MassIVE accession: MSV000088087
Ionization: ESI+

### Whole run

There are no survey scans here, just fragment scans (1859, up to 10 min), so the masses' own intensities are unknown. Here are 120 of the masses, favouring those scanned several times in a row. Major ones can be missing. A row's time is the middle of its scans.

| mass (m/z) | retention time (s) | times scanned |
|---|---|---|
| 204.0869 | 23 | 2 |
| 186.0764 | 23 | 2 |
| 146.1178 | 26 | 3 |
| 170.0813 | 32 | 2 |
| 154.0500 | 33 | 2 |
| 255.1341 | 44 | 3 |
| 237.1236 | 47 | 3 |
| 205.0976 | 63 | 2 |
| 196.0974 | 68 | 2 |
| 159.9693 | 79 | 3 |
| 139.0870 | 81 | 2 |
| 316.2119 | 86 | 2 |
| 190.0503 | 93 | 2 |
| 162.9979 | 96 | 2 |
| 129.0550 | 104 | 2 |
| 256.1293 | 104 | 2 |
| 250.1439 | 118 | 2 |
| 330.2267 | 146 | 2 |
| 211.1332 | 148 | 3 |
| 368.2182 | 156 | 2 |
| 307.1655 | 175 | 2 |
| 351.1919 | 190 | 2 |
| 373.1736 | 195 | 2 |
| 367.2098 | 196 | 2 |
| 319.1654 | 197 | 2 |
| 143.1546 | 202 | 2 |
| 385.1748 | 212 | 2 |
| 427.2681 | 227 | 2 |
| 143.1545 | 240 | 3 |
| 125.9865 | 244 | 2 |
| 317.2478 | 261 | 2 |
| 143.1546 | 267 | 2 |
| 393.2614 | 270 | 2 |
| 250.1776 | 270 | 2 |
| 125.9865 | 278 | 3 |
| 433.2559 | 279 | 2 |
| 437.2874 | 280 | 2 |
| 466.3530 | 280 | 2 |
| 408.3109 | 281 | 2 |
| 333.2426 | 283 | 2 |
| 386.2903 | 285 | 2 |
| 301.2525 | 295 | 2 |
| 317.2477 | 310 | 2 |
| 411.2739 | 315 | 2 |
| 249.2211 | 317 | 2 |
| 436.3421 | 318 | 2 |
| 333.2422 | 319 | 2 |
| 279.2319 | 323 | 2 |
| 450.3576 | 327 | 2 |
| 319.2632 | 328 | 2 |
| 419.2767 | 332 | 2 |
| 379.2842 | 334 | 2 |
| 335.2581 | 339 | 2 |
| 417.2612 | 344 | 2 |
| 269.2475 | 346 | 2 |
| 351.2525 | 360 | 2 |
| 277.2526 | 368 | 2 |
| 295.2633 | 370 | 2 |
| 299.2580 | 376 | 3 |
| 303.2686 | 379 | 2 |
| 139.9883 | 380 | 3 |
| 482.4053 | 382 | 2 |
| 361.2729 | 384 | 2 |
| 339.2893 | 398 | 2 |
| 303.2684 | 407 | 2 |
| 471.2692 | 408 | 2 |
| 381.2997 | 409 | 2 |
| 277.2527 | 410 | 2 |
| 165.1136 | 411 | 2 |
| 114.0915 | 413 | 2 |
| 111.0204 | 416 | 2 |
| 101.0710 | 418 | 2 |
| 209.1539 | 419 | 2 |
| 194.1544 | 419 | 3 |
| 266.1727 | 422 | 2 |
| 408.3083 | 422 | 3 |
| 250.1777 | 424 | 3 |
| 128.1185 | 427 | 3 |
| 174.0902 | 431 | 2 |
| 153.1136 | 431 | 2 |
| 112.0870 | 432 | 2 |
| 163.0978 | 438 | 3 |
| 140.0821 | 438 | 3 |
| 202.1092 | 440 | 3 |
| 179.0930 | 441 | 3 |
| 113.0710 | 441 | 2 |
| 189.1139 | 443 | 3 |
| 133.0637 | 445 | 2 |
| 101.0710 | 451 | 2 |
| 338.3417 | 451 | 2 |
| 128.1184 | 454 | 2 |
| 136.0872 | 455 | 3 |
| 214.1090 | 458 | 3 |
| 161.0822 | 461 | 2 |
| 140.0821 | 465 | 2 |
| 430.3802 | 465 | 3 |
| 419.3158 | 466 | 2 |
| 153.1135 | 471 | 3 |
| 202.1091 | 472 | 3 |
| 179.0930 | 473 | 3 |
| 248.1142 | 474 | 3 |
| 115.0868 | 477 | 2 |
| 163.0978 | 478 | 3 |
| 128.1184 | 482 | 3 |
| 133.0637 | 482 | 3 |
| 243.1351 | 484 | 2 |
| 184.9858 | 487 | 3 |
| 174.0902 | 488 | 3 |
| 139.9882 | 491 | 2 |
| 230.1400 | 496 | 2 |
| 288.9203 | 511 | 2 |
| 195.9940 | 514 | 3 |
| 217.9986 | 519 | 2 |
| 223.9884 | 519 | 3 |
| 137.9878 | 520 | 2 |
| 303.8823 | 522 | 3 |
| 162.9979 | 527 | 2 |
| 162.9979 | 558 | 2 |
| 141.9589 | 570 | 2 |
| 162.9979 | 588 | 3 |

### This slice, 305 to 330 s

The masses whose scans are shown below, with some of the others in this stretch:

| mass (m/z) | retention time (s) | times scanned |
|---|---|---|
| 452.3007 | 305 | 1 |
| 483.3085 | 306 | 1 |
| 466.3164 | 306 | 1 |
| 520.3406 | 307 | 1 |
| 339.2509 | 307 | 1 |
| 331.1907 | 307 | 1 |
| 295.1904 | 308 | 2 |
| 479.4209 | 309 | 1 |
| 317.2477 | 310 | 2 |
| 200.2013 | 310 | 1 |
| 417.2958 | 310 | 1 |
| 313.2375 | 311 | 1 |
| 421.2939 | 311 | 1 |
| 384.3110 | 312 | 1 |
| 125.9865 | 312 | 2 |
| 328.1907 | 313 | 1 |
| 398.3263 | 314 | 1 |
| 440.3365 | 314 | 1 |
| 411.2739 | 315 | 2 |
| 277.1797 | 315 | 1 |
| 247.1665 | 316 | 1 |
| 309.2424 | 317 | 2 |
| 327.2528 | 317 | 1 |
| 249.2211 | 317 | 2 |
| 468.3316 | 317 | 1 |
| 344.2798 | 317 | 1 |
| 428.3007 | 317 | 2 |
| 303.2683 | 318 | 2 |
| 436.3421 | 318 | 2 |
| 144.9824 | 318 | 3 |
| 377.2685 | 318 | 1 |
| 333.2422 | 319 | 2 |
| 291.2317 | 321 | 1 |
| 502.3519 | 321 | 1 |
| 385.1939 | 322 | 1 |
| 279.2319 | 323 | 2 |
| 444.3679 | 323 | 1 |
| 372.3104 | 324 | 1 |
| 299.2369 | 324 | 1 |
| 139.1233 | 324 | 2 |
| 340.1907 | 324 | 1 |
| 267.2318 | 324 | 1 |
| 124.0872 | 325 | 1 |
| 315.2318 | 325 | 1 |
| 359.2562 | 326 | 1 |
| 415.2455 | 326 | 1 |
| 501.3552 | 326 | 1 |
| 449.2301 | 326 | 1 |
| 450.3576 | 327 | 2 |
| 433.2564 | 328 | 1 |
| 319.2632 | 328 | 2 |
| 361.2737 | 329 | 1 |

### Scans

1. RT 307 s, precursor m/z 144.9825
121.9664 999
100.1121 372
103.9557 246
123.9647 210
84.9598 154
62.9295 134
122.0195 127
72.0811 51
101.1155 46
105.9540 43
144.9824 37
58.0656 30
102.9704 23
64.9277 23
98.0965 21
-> Reads as inorganic or metal-containing ion. This scan alone may not settle the call. (p = 0.78)

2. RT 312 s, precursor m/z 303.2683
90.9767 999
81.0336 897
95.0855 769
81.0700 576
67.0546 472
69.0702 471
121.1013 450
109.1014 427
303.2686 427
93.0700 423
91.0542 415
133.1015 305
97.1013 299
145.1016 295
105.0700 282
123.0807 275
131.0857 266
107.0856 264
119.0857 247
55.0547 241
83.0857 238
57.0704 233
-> The ion is C21H35O+. (p = 1.00).
Annotated peaks: 55.0547 C4H7+; 57.0704 C4H9+; 67.0546 C5H7+; 69.0702 C5H9+; 81.0336 C5H5O+; 81.0700 C6H9+; 83.0857 C6H11+; 91.0542 C7H7+; 93.0700 C7H9+; 95.0855 C7H11+; 97.1013 C7H13+; 105.0700 C8H9+ (loss of C13H26O); 107.0856 C8H11+ (loss of C13H24O); 109.1014 C8H13+ (loss of C13H22O); 119.0857 C9H11+ (loss of C12H24O); 121.1013 C9H13+ (loss of C12H22O); 123.0807 C8H11O+ (loss of C13H24); 131.0857 C10H11+ (loss of C11H24O); 133.1015 C10H13+ (loss of C11H22O); 145.1016 C11H13+ (loss of C10H22O); 303.2686 C21H35O+ precursor
Chance of each structure for C21H34O [M+H]+: 2-[(8Z,11Z)-heptadeca-8,11-dienyl]furan, CCCCCC=CCC=CCCCCCCCc1ccco1 (0.11); none of these (0.89)

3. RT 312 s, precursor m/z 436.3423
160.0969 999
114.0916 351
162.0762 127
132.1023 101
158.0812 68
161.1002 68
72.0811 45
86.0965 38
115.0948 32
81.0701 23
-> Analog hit: FA 19:2 amide of leucine | [M+H]+ | delta +27.9949 | +CO. 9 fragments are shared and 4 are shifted. Formula C26H45NO4, [M+H]+. Treat the relationship as a lead only.
Annotated peaks: 81.0701 C6H9+; 86.0965 C5H12N+; 114.0916 C6H12NO+; 132.1023 C6H14NO2+; 160.0969 C7H14NO3+

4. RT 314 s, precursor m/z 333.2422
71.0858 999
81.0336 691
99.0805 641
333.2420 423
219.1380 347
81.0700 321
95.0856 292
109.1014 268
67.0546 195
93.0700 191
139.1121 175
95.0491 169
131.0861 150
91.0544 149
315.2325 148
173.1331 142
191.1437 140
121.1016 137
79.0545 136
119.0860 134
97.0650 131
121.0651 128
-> The ion is C21H33O3+. (p = 0.98).
Annotated peaks: 67.0546 C5H7+; 71.0858 C5H11+; 79.0545 C6H7+; 81.0336 C5H5O+; 81.0700 C6H9+; 91.0544 C7H7+; 93.0700 C7H9+; 95.0491 C6H7O+; 95.0856 C7H11+; 97.0650 C6H9O+; 99.0805 C6H11O+; 109.1014 C8H13+; 119.0860 C9H11+; 121.0651 C8H9O+; 121.1016 C9H13+; 131.0861 C10H11+; 139.1121 C9H15O+ (loss of C12H18O2); 173.1331 C13H17+ (loss of C8H16O3); 191.1437 C13H19O+ (loss of C8H14O2); 219.1380 C14H19O2+ (loss of C7H14O); 315.2325 C21H31O2+ (loss of H2O); 333.2420 C21H33O3+ precursor

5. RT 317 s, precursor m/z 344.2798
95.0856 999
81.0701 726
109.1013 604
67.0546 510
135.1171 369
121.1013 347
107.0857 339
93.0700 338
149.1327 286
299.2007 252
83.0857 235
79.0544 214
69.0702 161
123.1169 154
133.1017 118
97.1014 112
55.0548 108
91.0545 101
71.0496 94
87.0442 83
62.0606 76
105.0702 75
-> The ion is C19H38NO4+. (p = 1.00).
Annotated peaks: 55.0548 C4H7+; 67.0546 C5H7+; 69.0702 C5H9+; 71.0496 C4H7O+; 79.0544 C6H7+; 81.0701 C6H9+; 83.0857 C6H11+; 87.0442 C4H7O2+; 91.0545 C7H7+; 93.0700 C7H9+; 95.0856 C7H11+; 97.1014 C7H13+; 105.0702 C8H9+; 107.0857 C8H11+; 109.1013 C8H13+; 121.1013 C9H13+; 123.1169 C9H15+; 133.1017 C10H13+; 135.1171 C10H15+; 149.1327 C11H17+

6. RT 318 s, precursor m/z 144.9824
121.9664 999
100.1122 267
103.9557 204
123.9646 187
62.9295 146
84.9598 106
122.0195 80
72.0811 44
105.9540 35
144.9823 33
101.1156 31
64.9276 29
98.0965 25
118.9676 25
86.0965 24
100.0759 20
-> Reads as inorganic or metal-containing ion. (p = 0.80)

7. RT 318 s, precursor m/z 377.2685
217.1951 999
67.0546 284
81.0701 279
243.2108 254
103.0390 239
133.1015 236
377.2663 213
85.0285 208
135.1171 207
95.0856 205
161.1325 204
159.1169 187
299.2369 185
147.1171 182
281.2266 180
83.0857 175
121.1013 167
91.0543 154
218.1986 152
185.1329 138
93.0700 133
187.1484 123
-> Best ion formula, uncertain: C21H38NaO4+. (p = 0.64).
Annotated peaks: 67.0546 C5H7+; 81.0701 C6H9+; 83.0857 C6H11+; 85.0285 C4H5O2+; 91.0543 C7H7+; 93.0700 C7H9+; 95.0856 C7H11+; 103.0390 C4H7O3+; 121.1013 C9H13+; 133.1015 C10H13+; 135.1171 C10H15+; 147.1171 C11H15+; 159.1169 C12H15+; 161.1325 C12H17+; 185.1329 C14H17+; 187.1484 C14H19+; 217.1951 C16H25+; 243.2108 C18H27+; 281.2266 C21H29+; 299.2369 C21H31O+; 377.2663 C21H38NaO4+ precursor

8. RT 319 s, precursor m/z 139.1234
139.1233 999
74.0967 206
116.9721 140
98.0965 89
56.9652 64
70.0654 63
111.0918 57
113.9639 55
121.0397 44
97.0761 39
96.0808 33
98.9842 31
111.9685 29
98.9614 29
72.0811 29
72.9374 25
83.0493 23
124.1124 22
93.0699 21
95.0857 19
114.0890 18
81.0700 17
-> Best ion formula, uncertain: C8H15N2+. The call may need more than this one scan. (p = 0.73).
Annotated peaks: 70.0654 C4H8N+ (loss of C4H7N); 72.0811 C4H10N+ (loss of C4H5N); 74.0967 C4H12N+ (loss of C4H3N); 81.0700 C6H9+ (loss of C2H6N2); 93.0699 C7H9+ (loss of CH6N2); 95.0857 C7H11+ (loss of CH4N2); 96.0808 C6H10N+ (loss of C2H5N); 97.0761 C5H9N2+ (loss of C3H6); 98.0965 C6H12N+ (loss of C2H3N); 111.0918 C6H11N2+ (loss of C2H4); 139.1233 C8H15N2+ precursor

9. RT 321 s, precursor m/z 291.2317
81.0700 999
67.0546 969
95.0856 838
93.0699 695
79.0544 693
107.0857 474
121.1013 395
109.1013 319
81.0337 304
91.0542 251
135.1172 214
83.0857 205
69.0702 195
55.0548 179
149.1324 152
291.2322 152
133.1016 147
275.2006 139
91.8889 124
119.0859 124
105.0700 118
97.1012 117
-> The ion is C19H31O2+. (p = 1.00).
Annotated peaks: 55.0548 C4H7+; 67.0546 C5H7+; 69.0702 C5H9+; 79.0544 C6H7+; 81.0337 C5H5O+; 81.0700 C6H9+; 83.0857 C6H11+; 91.0542 C7H7+; 93.0699 C7H9+ (loss of C12H22O2); 95.0856 C7H11+ (loss of C12H20O2); 97.1012 C7H13+ (loss of C12H18O2); 105.0700 C8H9+ (loss of C11H22O2); 107.0857 C8H11+ (loss of C11H20O2); 109.1013 C8H13+ (loss of C11H18O2); 119.0859 C9H11+ (loss of C10H20O2); 121.1013 C9H13+ (loss of C10H18O2); 133.1016 C10H13+ (loss of C9H18O2); 135.1172 C10H15+ (loss of C9H16O2); 149.1324 C11H17+ (loss of C8H14O2); 275.2006 C18H27O2+ (loss of CH4); 291.2322 C19H31O2+ precursor

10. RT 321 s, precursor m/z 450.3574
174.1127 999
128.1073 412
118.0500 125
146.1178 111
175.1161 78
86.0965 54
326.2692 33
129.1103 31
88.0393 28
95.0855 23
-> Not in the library, but it fragments like FA 19:2 amide of leucine offset by +42.0106 = +C2H2O. (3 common, 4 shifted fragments) That gives C27H47NO4 ([M+H]+). The formula is firmer than the structure.
Annotated peaks: 86.0965 C5H12N+; 95.0855 C7H11+; 128.1073 C7H14NO+; 174.1127 C8H16NO3+

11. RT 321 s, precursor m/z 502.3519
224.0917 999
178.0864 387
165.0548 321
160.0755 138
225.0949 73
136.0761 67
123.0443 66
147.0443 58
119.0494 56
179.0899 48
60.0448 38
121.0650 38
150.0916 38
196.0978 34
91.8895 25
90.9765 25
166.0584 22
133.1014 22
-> Best ion formula, uncertain: C30H48NO5+. This ion alone may not settle the call. (p = 0.57).
Annotated peaks: 119.0494 C8H7O+; 123.0443 C7H7O2+; 136.0761 C8H10NO+; 147.0443 C9H7O2+; 160.0755 C10H10NO+; 165.0548 C9H9O3+; 178.0864 C10H12NO2+; 224.0917 C11H14NO4+

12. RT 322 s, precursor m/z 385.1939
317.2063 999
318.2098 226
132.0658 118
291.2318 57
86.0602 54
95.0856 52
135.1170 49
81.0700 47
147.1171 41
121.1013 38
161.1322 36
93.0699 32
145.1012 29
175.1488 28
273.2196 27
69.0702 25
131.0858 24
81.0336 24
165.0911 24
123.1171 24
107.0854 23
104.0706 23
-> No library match. No confident formula. By mass alone: 132.0658 C5H10NO3+, 95.0856 C7H11+, 86.0602 C4H8NO+.

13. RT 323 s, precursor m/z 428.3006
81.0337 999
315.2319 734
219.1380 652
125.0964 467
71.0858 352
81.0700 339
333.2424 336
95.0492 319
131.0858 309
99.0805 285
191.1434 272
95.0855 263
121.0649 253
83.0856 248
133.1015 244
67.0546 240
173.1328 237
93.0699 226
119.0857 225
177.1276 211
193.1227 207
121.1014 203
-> Best ion formula, uncertain: C23H42NO6+. (p = 0.74).
Annotated peaks: 67.0546 C5H7+; 71.0858 C5H11+; 81.0337 C5H5O+; 81.0700 C6H9+; 83.0856 C6H11+; 93.0699 C7H9+; 95.0492 C6H7O+; 95.0855 C7H11+; 99.0805 C6H11O+; 119.0857 C9H11+; 121.0649 C8H9O+; 121.1014 C9H13+; 125.0964 C8H13O+; 131.0858 C10H11+; 133.1015 C10H13+; 173.1328 C13H17+; 177.1276 C12H17O+; 191.1434 C13H19O+; 193.1227 C12H17O2+; 219.1380 C14H19O2+; 315.2319 C21H31O2+; 333.2424 C21H33O3+

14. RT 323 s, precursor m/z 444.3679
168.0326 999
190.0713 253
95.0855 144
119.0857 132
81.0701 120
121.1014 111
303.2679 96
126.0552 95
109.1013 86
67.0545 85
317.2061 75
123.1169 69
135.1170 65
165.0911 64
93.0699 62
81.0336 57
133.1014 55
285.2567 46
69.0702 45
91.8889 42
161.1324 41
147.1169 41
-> Best ion formula, uncertain: C25H50NO5+. The call may need more than this one scan. Much of the strong signal is not assigned to this ion.

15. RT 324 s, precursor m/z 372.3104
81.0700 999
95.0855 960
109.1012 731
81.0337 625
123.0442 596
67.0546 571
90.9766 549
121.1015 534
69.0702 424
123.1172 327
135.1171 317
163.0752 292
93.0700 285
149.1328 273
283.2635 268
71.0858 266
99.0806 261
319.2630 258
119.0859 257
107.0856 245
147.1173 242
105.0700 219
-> C21H42NO4+; most likely C21H38O4 as [M+NH4]+. No structure assigned. (p = 0.94).
Annotated peaks: 67.0546 C5H7+; 69.0702 C5H9+; 71.0858 C5H11+; 81.0337 C5H5O+; 81.0700 C6H9+; 93.0700 C7H9+; 95.0855 C7H11+; 99.0806 C6H11O+; 105.0700 C8H9+; 107.0856 C8H11+; 109.1012 C8H13+; 119.0859 C9H11+; 121.1015 C9H13+; 123.0442 C7H7O2+; 123.1172 C9H15+; 135.1171 C10H15+; 147.1173 C11H15+; 149.1328 C11H17+; 163.0752 C10H11O2+; 283.2635 C18H35O2+ (loss of C3H7NO2); 319.2630 C21H35O2+ (loss of 2 H2O + NH3)

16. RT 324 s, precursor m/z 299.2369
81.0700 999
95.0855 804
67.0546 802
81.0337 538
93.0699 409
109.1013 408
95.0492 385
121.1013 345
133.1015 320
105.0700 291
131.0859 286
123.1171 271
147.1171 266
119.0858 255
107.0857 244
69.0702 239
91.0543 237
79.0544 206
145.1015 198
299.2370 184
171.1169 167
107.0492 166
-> The ion is C21H31O+. (p = 0.99).
Annotated peaks: 67.0546 C5H7+; 69.0702 C5H9+; 79.0544 C6H7+; 81.0337 C5H5O+; 81.0700 C6H9+; 91.0543 C7H7+; 93.0699 C7H9+; 95.0492 C6H7O+; 95.0855 C7H11+; 105.0700 C8H9+ (loss of C13H22O); 107.0492 C7H7O+ (loss of C14H24); 107.0857 C8H11+ (loss of C13H20O); 109.1013 C8H13+ (loss of C13H18O); 119.0858 C9H11+ (loss of C12H20O); 121.1013 C9H13+ (loss of C12H18O); 123.1171 C9H15+ (loss of C12H16O); 131.0859 C10H11+ (loss of C11H20O); 133.1015 C10H13+ (loss of C11H18O); 145.1015 C11H13+ (loss of C10H18O); 147.1171 C11H15+ (loss of C10H16O); 171.1169 C13H15+ (loss of C8H16O); 299.2370 C21H31O+ precursor

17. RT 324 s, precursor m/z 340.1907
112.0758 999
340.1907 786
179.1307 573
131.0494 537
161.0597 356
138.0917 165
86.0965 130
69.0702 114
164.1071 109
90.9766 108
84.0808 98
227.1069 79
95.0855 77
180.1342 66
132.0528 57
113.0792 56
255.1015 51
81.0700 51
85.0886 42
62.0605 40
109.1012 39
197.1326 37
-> The ion is C21H26NO3+. (p = 0.99). Likely class: Benzodioxoles.
Annotated peaks: 69.0702 C5H9+; 81.0700 C6H9+; 84.0808 C5H10N+; 86.0965 C5H12N+; 95.0855 C7H11+; 112.0758 C6H10NO+; 131.0494 C9H7O+; 138.0917 C8H12NO+; 161.0597 C10H9O2+ (loss of C11H17NO); 164.1071 C10H14NO+ (loss of C11H12O2); 179.1307 C11H17NO+•; 227.1069 C15H15O2+ (loss of C6H11NO); 255.1015 C16H15O3+ (loss of C5H11N); 340.1907 C21H26NO3+ precursor

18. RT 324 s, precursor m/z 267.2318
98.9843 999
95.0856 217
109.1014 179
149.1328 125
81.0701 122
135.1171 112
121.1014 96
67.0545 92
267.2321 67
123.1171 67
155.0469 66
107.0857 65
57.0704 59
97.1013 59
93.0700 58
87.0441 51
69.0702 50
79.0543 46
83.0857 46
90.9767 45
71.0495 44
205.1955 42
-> C17H31O2+; most likely C17H30O2 as [M+H]+. No structure assigned. Much of the strong signal is not assigned to this ion.

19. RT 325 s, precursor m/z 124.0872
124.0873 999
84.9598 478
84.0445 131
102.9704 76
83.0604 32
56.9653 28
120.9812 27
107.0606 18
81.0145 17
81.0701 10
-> Best ion formula, uncertain: C6H10N3+. The call may need more than this one scan.

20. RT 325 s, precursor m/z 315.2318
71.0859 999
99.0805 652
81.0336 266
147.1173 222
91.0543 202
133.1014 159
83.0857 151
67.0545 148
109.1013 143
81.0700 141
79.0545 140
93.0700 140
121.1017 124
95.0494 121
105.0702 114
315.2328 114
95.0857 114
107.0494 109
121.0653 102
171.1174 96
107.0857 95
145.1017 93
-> The ion is C21H31O2+. (p = 0.98).
Annotated peaks: 67.0545 C5H7+; 71.0859 C5H11+; 79.0545 C6H7+; 81.0336 C5H5O+; 81.0700 C6H9+; 83.0857 C6H11+; 91.0543 C7H7+; 93.0700 C7H9+; 95.0494 C6H7O+; 95.0857 C7H11+; 99.0805 C6H11O+; 105.0702 C8H9+; 107.0494 C7H7O+; 107.0857 C8H11+; 109.1013 C8H13+; 121.0653 C8H9O+ (loss of C13H22O); 121.1017 C9H13+ (loss of C12H18O2); 133.1014 C10H13+ (loss of C11H18O2); 145.1017 C11H13+ (loss of C10H18O2); 147.1173 C11H15+ (loss of C10H16O2); 171.1174 C13H15+ (loss of C8H16O2); 315.2328 C21H31O2+ precursor

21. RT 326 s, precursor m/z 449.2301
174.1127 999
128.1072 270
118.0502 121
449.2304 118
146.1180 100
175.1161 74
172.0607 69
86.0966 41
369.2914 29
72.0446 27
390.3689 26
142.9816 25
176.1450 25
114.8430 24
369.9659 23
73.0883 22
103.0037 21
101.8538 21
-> Best ion formula, uncertain: C23H38KO6+. This ion alone may not settle the call. Much of the strong signal is not assigned to this ion.

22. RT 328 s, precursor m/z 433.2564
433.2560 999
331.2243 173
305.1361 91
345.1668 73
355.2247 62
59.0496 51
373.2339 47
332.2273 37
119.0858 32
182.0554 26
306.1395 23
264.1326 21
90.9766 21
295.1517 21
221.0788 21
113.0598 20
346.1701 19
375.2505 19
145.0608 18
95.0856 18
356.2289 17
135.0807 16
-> C23H38NaO6+; most likely C23H38O6 as [M+Na]+. No structure assigned. (p = 0.93).
Annotated peaks: 59.0496 C3H7O+; 95.0856 C7H11+; 113.0598 C6H9O2+; 119.0858 C9H11+; 135.0807 C9H11O+; 221.0788 C10H14NaO4+; 295.1517 C14H24NaO5+ (loss of C9H14O); 305.1361 C15H22NaO5+ (loss of C8H16O); 331.2243 C19H32NaO3+ (loss of C4H6O3); 345.1668 C18H26NaO5+ (loss of C5H12O); 355.2247 C21H32NaO3+ (loss of C2H6O3); 375.2505 C21H36NaO4+ (loss of C2H2O2); 433.2560 C23H38NaO6+ precursor

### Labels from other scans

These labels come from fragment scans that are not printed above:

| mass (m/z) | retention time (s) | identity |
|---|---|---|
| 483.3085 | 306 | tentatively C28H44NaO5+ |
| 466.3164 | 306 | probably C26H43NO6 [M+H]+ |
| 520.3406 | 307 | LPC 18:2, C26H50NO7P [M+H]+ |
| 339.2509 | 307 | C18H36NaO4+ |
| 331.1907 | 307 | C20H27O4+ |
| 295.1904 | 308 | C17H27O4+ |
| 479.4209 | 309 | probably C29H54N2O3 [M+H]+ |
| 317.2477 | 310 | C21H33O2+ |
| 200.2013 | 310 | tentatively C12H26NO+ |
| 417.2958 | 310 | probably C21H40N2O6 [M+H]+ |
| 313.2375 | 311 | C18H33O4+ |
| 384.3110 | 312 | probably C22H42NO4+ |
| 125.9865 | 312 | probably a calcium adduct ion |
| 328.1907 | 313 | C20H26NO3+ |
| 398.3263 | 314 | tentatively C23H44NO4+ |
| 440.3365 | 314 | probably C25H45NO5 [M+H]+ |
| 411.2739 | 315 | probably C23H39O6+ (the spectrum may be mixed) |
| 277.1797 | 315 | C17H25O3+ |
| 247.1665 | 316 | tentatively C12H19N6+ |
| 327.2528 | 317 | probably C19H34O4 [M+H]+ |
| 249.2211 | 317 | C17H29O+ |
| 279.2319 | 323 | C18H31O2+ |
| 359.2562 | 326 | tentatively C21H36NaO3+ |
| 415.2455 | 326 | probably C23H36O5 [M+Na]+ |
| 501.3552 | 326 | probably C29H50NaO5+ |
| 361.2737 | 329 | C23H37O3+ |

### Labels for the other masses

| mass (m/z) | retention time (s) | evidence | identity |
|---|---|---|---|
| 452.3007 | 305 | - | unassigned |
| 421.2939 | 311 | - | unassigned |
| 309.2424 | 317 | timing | probably [M+H-H2O]+ of the molecule that gives 327.2528 (C19H34O4) |
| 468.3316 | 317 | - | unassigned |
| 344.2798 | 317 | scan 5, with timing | probably [M+NH4]+ of the molecule that gives 327.2528 (C19H34O4) |
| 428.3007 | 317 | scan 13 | tentatively C23H42NO6+ |
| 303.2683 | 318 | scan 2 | C21H35O+ |
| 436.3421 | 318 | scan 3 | probably C26H45NO4 [M+H]+ |
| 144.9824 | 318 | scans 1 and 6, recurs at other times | probably an inorganic or metal-containing ion (perhaps background, or a peak's tail) |
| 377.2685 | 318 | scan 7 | tentatively C21H38NaO4+ |
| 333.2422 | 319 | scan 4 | C21H33O3+ |
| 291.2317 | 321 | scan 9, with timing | probably [M+H-2H2O]+ of the molecule that gives 327.2528 (C19H34O4) |
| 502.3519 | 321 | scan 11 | tentatively C30H48NO5+ |
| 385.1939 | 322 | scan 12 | unassigned |
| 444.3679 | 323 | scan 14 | tentatively C25H50NO5+ (the spectrum may be mixed) |
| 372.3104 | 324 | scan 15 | probably C21H38O4 [M+NH4]+ |
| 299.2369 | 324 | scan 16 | C21H31O+ |
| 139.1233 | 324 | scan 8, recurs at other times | tentatively C8H15N2+ (perhaps background, or a peak's tail) |
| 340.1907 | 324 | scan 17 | C21H26NO3+ |
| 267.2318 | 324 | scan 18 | probably C17H30O2 [M+H]+ (the spectrum may be mixed) |
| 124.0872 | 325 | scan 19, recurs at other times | tentatively C6H10N3+ (perhaps background, or a peak's tail) |
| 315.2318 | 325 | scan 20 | C21H31O2+ |
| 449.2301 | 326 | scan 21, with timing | probably [M+K]+ of the molecule that gives 433.2564 (C23H38O6) |
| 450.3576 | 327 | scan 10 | probably C27H47NO4 [M+H]+ |
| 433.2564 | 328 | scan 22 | probably C23H38O6 [M+Na]+ |
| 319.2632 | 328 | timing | probably [M+H-2H2O]+ of the molecule that gives 372.3104 (C21H38O4) |

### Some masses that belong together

- At 317 s, 4 masses probably come from one molecule, C19H34O4: 327.2528 [M+H]+, 344.2798 [M+NH4]+, 309.2424 [M+H-H2O]+ and 291.2317 [M+H-2H2O]+.
- At 324 s, 2 masses probably come from one molecule, C21H38O4: 372.3104 [M+NH4]+ and 319.2632 [M+H-2H2O]+.
- At 328 s, 2 masses probably come from one molecule, C23H38O6: 433.2564 [M+Na]+ and 449.2301 [M+K]+.